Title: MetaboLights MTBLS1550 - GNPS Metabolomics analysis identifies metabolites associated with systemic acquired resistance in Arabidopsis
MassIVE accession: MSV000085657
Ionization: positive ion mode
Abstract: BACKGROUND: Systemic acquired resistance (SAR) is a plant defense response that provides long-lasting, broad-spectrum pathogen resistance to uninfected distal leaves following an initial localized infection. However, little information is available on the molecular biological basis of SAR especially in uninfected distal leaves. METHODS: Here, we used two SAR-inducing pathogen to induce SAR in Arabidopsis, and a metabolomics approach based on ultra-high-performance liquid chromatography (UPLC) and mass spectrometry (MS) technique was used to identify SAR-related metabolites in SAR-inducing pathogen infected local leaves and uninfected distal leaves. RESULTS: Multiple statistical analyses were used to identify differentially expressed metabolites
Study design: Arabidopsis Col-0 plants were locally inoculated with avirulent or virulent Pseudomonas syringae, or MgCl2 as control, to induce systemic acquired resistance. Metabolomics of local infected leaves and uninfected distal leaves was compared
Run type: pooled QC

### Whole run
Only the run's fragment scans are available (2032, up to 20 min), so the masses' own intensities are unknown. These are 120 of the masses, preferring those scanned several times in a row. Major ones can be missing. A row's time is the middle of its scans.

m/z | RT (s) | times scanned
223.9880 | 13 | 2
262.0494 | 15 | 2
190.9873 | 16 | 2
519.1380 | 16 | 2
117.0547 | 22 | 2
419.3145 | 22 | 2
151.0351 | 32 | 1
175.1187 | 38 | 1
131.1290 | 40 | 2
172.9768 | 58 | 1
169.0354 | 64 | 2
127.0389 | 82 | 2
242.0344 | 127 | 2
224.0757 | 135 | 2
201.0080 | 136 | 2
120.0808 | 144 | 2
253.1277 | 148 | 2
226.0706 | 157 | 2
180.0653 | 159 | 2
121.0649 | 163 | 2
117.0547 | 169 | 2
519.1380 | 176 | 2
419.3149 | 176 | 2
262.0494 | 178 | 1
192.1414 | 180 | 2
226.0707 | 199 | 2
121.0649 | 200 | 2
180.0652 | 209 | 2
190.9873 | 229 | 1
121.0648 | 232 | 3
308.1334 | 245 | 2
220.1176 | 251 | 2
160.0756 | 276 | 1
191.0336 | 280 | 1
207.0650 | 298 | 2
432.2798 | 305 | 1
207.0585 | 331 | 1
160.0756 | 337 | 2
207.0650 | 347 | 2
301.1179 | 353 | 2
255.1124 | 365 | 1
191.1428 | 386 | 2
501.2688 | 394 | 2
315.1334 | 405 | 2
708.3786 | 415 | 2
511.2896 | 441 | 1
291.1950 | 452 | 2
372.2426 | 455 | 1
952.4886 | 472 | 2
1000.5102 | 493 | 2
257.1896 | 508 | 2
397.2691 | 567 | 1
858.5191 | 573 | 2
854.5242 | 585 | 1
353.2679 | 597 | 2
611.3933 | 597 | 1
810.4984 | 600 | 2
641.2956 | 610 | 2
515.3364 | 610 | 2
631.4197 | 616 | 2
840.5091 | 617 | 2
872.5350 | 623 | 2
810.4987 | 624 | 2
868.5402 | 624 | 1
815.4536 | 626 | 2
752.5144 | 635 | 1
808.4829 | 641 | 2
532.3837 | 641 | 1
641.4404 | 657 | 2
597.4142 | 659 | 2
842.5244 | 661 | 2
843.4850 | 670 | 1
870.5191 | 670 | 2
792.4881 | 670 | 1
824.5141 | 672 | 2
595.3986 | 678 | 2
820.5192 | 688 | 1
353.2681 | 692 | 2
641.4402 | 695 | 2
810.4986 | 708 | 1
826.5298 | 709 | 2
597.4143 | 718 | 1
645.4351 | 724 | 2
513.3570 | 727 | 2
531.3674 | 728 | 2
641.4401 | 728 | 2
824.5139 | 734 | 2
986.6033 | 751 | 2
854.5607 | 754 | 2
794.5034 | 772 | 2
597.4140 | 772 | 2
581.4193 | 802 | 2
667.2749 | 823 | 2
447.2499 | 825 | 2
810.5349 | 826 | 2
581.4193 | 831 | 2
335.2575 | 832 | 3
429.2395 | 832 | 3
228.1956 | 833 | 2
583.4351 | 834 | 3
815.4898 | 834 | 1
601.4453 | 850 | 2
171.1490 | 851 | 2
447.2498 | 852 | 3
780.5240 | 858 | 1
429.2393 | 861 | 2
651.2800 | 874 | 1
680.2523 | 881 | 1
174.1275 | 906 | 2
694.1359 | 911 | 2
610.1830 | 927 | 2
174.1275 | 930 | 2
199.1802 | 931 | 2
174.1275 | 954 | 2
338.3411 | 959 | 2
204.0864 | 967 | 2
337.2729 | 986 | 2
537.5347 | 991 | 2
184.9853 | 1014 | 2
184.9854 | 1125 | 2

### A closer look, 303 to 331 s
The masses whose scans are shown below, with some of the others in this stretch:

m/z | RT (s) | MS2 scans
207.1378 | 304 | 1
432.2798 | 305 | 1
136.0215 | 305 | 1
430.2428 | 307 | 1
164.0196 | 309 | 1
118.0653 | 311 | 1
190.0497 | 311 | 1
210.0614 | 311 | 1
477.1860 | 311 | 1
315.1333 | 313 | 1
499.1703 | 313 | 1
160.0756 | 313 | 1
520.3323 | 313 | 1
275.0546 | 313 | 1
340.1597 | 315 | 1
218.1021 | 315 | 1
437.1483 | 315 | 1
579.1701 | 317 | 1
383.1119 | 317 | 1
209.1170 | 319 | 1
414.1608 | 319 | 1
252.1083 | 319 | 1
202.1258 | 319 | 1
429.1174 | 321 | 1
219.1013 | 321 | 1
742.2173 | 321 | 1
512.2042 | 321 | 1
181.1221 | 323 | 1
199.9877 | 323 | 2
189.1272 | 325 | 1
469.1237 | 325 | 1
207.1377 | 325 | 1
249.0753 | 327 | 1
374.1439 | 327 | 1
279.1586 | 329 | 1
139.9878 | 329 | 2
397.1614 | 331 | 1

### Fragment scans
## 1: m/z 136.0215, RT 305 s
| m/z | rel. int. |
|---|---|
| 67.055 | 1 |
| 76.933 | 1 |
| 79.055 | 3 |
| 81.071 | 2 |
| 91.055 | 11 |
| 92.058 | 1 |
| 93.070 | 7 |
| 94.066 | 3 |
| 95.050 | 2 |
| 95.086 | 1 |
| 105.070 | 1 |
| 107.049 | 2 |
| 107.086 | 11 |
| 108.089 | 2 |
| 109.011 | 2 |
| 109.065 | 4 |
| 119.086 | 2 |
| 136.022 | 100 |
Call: Tentative composition C7H6NS+. This spectrum alone may not be enough to confirm it.

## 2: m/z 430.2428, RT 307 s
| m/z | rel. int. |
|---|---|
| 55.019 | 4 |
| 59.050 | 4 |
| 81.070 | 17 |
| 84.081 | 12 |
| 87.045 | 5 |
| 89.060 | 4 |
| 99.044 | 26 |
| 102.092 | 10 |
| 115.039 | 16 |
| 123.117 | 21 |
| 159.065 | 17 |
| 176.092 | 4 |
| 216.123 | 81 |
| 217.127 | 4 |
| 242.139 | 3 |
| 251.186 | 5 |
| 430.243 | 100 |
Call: [M+H]+ of C21H35NO8, probably COC(=O)CCC(=O)OCCN1C(C)(C)CC(OC(=O)CCC(=O)OC)CC1(C)C. Estimated probability 0.76.
Structure candidates for C21H35NO8 [M+H]+, most likely first: COC(=O)CCC(=O)OCCN1C(C)(C)CC(OC(=O)CCC(=O)OC)CC1(C)C (0.76); other (0.24)
Assigned peaks: 430.243 C21H36NO8+ (precursor); 251.186 C12H27O5+ loss of C9H9NO3; 242.139 C12H20NO4+ loss of C9H16O4; 216.123 C10H18NO4+; 176.092 C7H14NO4+; 159.065 C7H11O4+ (*CCOC(=O)CCC(=O)OC); 123.117 C9H15+; 115.039 C5H7O3+ (*C(=O)CCC(=O)OC); 102.092 C5H12NO+; 99.044 C5H7O2+; 89.060 C4H9O2+ (*CCC(=O)OC); 87.045 C4H7O2+ (*CCC(=O)OC); 84.081 C5H10N+ tetrahydropyridinium (piperidine type); 81.070 C6H9+; 59.050 C3H7O+; 55.019 C3H3O+

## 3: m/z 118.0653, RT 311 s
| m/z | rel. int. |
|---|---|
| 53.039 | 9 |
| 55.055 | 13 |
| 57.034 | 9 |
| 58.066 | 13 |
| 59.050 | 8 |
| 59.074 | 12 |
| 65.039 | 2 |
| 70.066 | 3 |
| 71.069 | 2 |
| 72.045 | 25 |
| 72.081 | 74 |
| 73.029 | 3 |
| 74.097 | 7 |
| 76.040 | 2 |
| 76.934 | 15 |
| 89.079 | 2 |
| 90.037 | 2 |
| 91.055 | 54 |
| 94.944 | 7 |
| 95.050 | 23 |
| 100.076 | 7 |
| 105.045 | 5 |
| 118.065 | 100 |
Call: Tentative composition C8H8N+.

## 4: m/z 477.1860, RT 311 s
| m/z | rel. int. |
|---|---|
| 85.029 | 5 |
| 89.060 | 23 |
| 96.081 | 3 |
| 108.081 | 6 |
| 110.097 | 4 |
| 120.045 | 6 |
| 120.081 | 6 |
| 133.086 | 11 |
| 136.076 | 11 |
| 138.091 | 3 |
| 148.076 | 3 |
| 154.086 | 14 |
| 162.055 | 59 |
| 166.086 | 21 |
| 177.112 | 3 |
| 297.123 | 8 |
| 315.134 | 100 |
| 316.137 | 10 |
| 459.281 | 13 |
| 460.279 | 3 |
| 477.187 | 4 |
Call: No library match. Tentative formulas, best first: C23H29N2O9+ 0.55. The first would be C23H28N2O9 as [M+H]+. Assuming C23H29N2O9+: peaks explained: 315.134 C17H19N2O4+, 297.123 C17H17N2O3+, 166.086 C9H12NO2+, 162.055 C9H8NO2+, 154.086 C8H12NO2+, 136.076 C8H10NO+, 133.086 C6H13O3+, 120.081 C8H10N+, 120.045 C7H6NO+, 108.081 C7H10N+, 89.060 C4H9O2+, 85.029 C4H5O2+. Precursor loses C6H10O5 to 315.134.

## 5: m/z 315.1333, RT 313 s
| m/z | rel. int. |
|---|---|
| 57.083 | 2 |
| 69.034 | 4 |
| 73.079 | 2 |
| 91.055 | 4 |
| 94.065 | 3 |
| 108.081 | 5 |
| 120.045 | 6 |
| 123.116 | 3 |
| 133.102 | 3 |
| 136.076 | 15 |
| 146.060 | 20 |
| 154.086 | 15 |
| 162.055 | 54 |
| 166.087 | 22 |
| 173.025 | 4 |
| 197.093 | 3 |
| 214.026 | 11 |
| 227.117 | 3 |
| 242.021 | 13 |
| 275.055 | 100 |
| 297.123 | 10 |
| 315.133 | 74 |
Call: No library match. No confident formula. Precursor loses H2O to 297.123. Fragments with one fitting formula: 166.087 C9H12NO2+, 154.086 C8H12NO2+, 136.076 C8H10NO+. Possible markers: 136.076 (tyrosine immonium).

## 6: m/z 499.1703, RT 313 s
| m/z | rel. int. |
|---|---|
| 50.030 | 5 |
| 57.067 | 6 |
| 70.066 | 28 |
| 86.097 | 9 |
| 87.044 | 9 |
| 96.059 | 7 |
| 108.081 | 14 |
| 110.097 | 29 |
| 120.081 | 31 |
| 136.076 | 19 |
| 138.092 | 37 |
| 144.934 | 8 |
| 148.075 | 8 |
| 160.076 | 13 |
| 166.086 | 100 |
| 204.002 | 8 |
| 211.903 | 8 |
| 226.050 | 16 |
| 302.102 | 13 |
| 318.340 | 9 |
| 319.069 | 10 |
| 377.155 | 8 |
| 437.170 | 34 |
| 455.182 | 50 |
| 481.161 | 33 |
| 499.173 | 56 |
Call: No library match. Tentative formulas, best first: C25H27N2O9+ 0.89. Assuming C25H27N2O9+: assigned ions: 481.161 C25H25N2O8+, 455.182 C24H27N2O7+, 437.170 C24H25N2O6+, 226.050 C13H8NO3+, 166.086 C9H12NO2+, 160.076 C10H10NO+, 148.075 C9H10NO+, 138.092 C8H12NO+, 136.076 C8H10NO+, 120.081 C8H10N+, 110.097 C7H12N+, 108.081 C7H10N+, 87.044 C4H7O2+, 86.097 C5H12N+, 70.066 C4H8N+. Precursor loses H2O to 481.161, CO2 to 455.182.

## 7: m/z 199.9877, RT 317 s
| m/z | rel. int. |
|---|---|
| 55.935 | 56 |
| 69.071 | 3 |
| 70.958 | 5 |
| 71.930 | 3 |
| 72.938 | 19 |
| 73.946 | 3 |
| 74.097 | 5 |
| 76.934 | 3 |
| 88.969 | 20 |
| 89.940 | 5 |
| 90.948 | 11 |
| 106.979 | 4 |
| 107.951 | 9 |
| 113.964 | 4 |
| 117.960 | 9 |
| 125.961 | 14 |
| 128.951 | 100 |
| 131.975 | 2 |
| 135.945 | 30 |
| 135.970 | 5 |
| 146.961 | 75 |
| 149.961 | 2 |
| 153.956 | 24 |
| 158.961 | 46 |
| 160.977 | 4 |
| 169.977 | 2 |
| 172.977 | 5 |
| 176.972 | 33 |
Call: Reads as inorganic or metal-containing ion. Estimated probability 0.80.

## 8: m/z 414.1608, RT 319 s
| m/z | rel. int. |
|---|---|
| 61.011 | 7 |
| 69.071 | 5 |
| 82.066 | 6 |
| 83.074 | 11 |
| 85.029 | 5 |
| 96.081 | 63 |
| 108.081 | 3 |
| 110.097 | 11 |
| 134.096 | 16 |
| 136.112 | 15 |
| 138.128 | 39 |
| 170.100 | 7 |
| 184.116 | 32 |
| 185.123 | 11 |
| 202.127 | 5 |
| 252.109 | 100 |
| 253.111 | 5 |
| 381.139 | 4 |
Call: Likely formula C16H31NO7S2 ([M+H]+, ion C16H32NO7S2+). Estimated probability 0.76. Likely class: Organooxygen compounds.
Structure candidates for C16H31NO7S2 [M+H]+, most likely first: CS(=O)CCCCCCCCC(=NO)SC1OC(CO)C(O)C(O)C1O (0.15); other (0.85)
Assigned peaks: 202.127 C10H20NOS+; 184.116 C10H18NS+; 170.100 C9H16NS+; 138.128 C9H16N+; 136.112 C9H14N+; 134.096 C9H12N+; 110.097 C7H12N+; 96.081 C6H10N+; 85.029 C4H5O2+; 82.066 C5H8N+; 69.071 C5H9+; 61.011 C2H5S+

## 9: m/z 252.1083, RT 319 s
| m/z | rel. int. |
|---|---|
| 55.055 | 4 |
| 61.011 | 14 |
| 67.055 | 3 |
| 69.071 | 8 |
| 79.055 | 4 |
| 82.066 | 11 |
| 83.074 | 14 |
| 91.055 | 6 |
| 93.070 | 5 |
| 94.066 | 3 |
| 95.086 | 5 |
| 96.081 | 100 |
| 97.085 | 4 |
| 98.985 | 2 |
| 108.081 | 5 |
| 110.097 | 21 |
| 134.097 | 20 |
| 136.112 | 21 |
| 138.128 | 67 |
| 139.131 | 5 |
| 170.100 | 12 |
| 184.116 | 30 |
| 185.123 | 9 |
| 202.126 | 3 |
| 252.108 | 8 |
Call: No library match. Tentative formulas, best first: C10H22NO2S2+ 0.22. Fragments with one fitting formula: 82.066 C5H8N+.

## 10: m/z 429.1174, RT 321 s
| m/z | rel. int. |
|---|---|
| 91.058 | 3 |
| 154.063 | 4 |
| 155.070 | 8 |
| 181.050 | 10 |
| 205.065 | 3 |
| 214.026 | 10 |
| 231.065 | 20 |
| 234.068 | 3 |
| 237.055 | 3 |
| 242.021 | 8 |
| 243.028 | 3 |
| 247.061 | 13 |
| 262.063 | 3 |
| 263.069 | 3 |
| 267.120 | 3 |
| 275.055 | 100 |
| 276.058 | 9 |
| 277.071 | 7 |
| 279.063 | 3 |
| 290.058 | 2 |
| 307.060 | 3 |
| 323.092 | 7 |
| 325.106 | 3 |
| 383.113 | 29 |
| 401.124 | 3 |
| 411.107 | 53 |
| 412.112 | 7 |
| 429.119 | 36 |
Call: Composition C22H21O9+; not identified further. Estimated probability 1.00.
Assigned peaks: 429.119 C22H21O9+ (precursor); 411.107 C22H19O8+ loss of H2O; 383.113 C21H19O7+ loss of CH2O2; 323.092 C19H15O5+ loss of C3H6O4; 277.071 C14H13O6+ loss of C8H8O3; 275.055 C14H11O6+ loss of C8H10O3; 247.061 C13H11O5+ loss of C9H10O4; 231.065 C13H11O4+ loss of C9H10O5; 181.050 C9H9O4+; 155.070 C8H11O3+

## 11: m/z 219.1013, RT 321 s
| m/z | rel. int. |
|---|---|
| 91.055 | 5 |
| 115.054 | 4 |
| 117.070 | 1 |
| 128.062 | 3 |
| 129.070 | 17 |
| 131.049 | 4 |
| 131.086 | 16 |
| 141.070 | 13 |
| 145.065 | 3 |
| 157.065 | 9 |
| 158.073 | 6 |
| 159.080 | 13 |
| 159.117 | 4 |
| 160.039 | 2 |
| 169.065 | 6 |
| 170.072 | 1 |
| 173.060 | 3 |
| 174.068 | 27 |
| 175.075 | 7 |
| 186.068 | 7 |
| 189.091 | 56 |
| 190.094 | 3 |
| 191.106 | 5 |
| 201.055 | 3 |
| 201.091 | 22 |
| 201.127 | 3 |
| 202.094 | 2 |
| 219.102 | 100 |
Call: Composition C13H15O3+; not identified further. Estimated probability 1.00.
Assigned peaks: 219.102 C13H15O3+ (precursor); 201.091 C13H13O2+ loss of H2O; 189.091 C12H13O2+ loss of CH2O; 186.068 C12H10O2+•; 175.075 C11H11O2+ loss of C2H4O; 174.068 C11H10O2+•; 173.060 C11H9O2+ loss of C2H6O; 169.065 C12H9O+; 159.080 C11H11O+ loss of C2H4O2; 158.073 C11H10O+•; 157.065 C11H9O+ loss of C2H6O2; 145.065 C10H9O+ loss of C3H6O2; 141.070 C11H9+ loss of C2H6O3; 131.086 C10H11+ loss of C3H4O3; 131.049 C9H7O+ loss of C4H8O2; 129.070 C10H9+ loss of C3H6O3; 115.054 C9H7+ loss of C4H8O3; 91.055 C7H7+ loss of C6H8O3

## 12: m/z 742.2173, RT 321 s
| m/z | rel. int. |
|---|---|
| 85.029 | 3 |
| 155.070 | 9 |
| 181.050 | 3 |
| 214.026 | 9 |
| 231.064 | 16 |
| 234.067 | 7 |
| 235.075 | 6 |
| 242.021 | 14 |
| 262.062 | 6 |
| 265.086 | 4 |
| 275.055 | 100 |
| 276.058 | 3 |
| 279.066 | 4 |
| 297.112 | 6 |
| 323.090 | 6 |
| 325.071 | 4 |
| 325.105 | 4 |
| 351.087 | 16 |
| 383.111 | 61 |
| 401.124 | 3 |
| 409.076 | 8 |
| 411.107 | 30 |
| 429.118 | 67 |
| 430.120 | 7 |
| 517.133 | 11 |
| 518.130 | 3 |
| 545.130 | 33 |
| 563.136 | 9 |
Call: Likely formula C32H36O19 ([M+NH4]+, ion C32H40NO19+). Estimated probability 0.97.
Assigned peaks: 545.130 C26H25O13+ loss of C6H15NO6; 429.118 C22H21O9+; 411.107 C22H19O8+; 409.076 C18H17O11+; 351.087 C20H15O6+; 297.112 C18H17O4+; 275.055 C14H11O6+; 235.075 C16H11O2+; 155.070 C8H11O3+

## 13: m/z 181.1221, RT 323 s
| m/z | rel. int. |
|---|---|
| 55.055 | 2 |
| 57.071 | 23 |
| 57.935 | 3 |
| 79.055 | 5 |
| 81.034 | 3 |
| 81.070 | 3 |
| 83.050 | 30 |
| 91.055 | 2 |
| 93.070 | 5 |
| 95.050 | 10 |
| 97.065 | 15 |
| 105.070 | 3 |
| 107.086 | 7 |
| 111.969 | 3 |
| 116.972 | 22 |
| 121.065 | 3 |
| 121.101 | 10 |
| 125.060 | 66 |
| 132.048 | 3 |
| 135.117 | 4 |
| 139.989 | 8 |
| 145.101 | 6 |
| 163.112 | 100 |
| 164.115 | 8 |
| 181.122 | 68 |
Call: Composition C11H17O2+; not identified further. Estimated probability 1.00.
Assigned peaks: 181.122 C11H17O2+ (precursor); 163.112 C11H15O+ loss of H2O; 145.101 C11H13+ loss of 2 H2O; 125.060 C7H9O2+ loss of C4H8; 121.101 C9H13+ loss of C2H4O2; 107.086 C8H11+ loss of C3H6O2; 97.065 C6H9O+ loss of C5H8O; 95.050 C6H7O+ loss of C5H10O; 93.070 C7H9+ loss of C4H8O2; 83.050 C5H7O+ loss of C6H10O; 79.055 C6H7+ loss of C5H10O2; 57.071 C4H9+ loss of C7H8O2

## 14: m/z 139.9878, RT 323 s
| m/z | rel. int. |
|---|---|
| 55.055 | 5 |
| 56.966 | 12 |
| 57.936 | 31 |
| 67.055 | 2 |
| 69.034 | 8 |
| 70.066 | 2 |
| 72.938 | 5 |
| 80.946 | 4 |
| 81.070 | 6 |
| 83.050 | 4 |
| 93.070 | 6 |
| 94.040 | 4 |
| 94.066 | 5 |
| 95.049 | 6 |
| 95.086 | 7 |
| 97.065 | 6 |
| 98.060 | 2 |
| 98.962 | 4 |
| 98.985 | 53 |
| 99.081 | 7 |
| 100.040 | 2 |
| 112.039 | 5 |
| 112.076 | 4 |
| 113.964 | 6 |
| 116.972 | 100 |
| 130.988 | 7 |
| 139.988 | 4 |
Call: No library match. No confident formula.

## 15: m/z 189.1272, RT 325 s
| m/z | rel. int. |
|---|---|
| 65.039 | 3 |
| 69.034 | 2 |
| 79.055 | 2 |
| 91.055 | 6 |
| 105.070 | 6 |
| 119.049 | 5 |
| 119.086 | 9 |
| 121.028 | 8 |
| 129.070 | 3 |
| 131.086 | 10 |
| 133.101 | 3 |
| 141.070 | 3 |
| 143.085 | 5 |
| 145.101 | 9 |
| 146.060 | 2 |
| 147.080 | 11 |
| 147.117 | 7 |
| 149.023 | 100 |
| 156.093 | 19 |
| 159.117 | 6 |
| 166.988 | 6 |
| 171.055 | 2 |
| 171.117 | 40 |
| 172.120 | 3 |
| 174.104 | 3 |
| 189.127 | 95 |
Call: Composition C13H17O+; not identified further.

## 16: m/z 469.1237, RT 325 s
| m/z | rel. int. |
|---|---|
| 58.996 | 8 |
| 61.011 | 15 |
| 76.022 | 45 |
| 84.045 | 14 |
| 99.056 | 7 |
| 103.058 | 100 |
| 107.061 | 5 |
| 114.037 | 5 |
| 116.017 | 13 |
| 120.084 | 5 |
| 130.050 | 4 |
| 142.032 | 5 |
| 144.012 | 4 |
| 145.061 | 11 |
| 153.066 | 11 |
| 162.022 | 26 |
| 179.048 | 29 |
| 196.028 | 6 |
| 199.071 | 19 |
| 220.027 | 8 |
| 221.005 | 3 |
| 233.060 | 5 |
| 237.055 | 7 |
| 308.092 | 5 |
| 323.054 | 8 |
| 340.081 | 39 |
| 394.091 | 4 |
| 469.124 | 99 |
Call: Likely formula C16H28N4O6S3 ([M+H]+, ion C16H29N4O6S3+). Estimated probability 0.74. Likely class: Carboxylic acids and derivatives.
Assigned peaks: 469.124 C16H29N4O6S3+ (precursor); 340.081 C11H22N3O3S3+ loss of C5H7NO3; 220.027 C7H10NO5S+; 199.071 C8H11N2O4+; 196.028 C5H10NO5S+; 179.048 C5H11N2O3S+; 162.022 C5H8NO3S+; 153.066 C7H9N2O2+; 145.061 C5H9N2O3+; 142.032 C6H8NOS+; 120.084 C5H14NS+; 116.017 C4H6NOS+; 114.037 C5H8NS+; 107.061 C6H7N2+; 103.058 C5H11S+; 99.056 C4H7N2O+; 84.045 C4H6NO+; 76.022 C2H6NS+; 61.011 C2H5S+; 58.996 C2H3S+

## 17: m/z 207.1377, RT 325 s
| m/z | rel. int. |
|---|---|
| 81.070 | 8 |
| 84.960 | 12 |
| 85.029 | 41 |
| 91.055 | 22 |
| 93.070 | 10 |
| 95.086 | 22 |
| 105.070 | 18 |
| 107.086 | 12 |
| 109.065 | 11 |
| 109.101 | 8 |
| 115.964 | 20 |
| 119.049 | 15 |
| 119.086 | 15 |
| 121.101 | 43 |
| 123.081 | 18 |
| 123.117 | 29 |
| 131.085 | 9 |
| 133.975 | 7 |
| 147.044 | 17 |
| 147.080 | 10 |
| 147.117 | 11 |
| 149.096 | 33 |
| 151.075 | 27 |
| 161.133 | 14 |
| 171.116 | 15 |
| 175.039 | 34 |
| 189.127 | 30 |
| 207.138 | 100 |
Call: Composition C13H19O2+; not identified further. Estimated probability 0.99.
Assigned peaks: 207.138 C13H19O2+ (precursor); 189.127 C13H17O+ loss of H2O; 171.116 C13H15+ loss of 2 H2O; 161.133 C12H17+ loss of CH2O2; 151.075 C9H11O2+ loss of C4H8; 149.096 C10H13O+ loss of C3H6O; 147.117 C11H15+ loss of C2H4O2; 147.080 C10H11O+ loss of C3H8O; 131.085 C10H11+ loss of C3H8O2; 123.117 C9H15+ loss of C4H4O2; 123.081 C8H11O+ loss of C5H8O; 121.101 C9H13+ loss of C4H6O2; 119.086 C9H11+ loss of C4H8O2; 119.049 C8H7O+ loss of C5H12O; 109.101 C8H13+ loss of C5H6O2; 109.065 C7H9O+ loss of C6H10O; 107.086 C8H11+ loss of C5H8O2; 105.070 C8H9+ loss of C5H10O2; 95.086 C7H11+ loss of C6H8O2; 93.070 C7H9+ loss of C6H10O2; 91.055 C7H7+ loss of C6H12O2; 85.029 C4H5O2+ loss of C9H14; 81.070 C6H9+ loss of C7H10O2

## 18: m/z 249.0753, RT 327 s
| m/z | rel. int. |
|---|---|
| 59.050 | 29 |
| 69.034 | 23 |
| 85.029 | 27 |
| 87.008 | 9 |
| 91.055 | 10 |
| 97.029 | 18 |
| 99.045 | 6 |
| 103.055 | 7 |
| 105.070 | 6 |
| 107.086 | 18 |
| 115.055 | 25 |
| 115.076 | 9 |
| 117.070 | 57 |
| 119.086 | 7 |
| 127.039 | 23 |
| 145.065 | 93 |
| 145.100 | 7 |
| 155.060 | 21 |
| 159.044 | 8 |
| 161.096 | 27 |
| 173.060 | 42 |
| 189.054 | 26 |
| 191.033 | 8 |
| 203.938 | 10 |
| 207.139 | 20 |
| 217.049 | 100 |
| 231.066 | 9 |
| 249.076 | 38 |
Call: Likely formula C13H12O5 ([M+H]+, ion C13H13O5+). Estimated probability 0.76.
Assigned peaks: 249.076 C13H13O5+ (precursor); 231.066 C13H11O4+ loss of H2O; 217.049 C12H9O4+ loss of CH4O; 189.054 C11H9O3+ loss of C2H4O2; 173.060 C11H9O2+ loss of C2H4O3; 161.096 C11H13O+ loss of C2O4; 159.044 C10H7O2+ loss of C3H6O3; 145.065 C10H9O+ loss of C3H4O4; 127.039 C6H7O3+ loss of C7H6O2; 119.086 C9H11+ loss of C4H2O5; 117.070 C9H9+ loss of C4H4O5; 115.055 C9H7+ loss of C4H6O5; 105.070 C8H9+ loss of C5H4O5; 103.055 C8H7+ loss of C5H6O5; 99.045 C5H7O2+ loss of C8H6O3; 97.029 C5H5O2+ loss of C8H8O3; 91.055 C7H7+ loss of C6H6O5; 87.008 C3H3O3+ loss of C10H10O2; 85.029 C4H5O2+ loss of C9H8O3; 69.034 C4H5O+ loss of C9H8O4; 59.050 C3H7O+ loss of C10H6O4

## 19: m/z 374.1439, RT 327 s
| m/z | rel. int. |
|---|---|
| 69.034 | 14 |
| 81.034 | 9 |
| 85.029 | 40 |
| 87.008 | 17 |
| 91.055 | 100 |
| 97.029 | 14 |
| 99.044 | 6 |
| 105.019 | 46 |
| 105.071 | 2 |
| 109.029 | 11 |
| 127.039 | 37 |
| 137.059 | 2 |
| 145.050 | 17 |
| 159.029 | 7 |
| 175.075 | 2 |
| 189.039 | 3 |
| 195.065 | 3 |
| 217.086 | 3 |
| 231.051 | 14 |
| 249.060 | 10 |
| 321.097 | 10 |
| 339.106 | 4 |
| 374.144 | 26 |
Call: Tentatively O=C(O)CC(=O)OCC1OC(OCc2ccccc2)C(O)C(O)C1O or a related isomer (C16H20O9, [M+NH4]+). Estimated probability 0.55. Likely class: Organooxygen compounds.
Assigned peaks: 374.144 C16H24NO9+ (precursor); 321.097 C16H17O7+ loss of 2 H2O + NH3; 249.060 C9H13O8+ loss of C7H11NO; 231.051 C9H11O7+ loss of C7H13NO2; 159.029 C6H7O5+; 145.050 C6H9O4+; 127.039 C6H7O3+; 109.029 C6H5O2+; 105.019 C3H5O4+; 99.044 C5H7O2+; 97.029 C5H5O2+; 91.055 C7H7+; 87.008 C3H3O3+; 85.029 C4H5O2+; 81.034 C5H5O+; 69.034 C4H5O+

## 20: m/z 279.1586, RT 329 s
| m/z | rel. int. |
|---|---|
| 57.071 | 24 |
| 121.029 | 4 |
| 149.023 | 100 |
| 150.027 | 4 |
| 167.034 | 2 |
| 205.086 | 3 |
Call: Likely formula C16H22O4 ([M+H]+, ion C16H23O4+). Estimated probability 1.00. Likely class: Benzene and substituted derivatives.
Assigned peaks: 149.023 C8H5O3+ loss of C8H18O; 57.071 C4H9+

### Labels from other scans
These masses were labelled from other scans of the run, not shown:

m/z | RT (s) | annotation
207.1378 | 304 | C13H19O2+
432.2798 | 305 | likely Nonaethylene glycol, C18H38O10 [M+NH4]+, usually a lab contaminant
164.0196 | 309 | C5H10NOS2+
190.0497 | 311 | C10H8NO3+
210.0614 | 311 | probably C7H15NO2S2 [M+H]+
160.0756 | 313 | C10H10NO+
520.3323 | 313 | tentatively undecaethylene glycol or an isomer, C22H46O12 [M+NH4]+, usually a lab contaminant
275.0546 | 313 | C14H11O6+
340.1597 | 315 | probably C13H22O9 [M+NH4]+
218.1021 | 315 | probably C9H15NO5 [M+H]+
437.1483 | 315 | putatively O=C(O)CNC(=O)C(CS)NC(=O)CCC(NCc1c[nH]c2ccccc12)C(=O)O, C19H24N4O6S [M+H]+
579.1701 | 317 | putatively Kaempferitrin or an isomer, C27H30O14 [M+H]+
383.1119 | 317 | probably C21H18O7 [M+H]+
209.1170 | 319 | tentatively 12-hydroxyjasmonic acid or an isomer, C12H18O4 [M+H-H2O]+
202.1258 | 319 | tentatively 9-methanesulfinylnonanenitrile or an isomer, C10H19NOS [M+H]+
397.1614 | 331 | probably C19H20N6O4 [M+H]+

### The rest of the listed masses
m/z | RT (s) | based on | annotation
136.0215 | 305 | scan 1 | tentatively C7H6NS+
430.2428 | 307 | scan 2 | likely COC(=O)CCC(=O)OCCN1C(C)(C)CC(OC(=O)CCC(=O)OC)CC1(C)C, C21H35NO8 [M+H]+, usually a lab contaminant
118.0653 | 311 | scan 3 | tentatively C8H8N+
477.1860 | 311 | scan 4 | unassigned
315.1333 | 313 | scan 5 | unassigned
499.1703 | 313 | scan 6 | unassigned
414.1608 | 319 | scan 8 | probably C16H31NO7S2 [M+H]+
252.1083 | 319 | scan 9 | unassigned
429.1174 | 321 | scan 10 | C22H21O9+
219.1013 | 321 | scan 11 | C13H15O3+
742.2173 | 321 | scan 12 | probably C32H36O19 [M+NH4]+
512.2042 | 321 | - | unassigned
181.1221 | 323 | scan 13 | C11H17O2+
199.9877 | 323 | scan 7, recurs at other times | probably an inorganic or metal-containing ion (perhaps background, or a peak's tail)
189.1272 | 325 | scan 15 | probably C13H17O+
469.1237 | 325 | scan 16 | probably C16H28N4O6S3 [M+H]+
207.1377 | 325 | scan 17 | C13H19O2+
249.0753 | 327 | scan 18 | probably C13H12O5 [M+H]+
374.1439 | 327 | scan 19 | tentatively O=C(O)CC(=O)OCC1OC(OCc2ccccc2)C(O)C(O)C1O or an isomer, C16H20O9 [M+NH4]+
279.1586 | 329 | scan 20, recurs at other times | probably C16H22O4 [M+H]+ (perhaps background, or a peak's tail)
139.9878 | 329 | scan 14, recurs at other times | unassigned (perhaps background, or a peak's tail)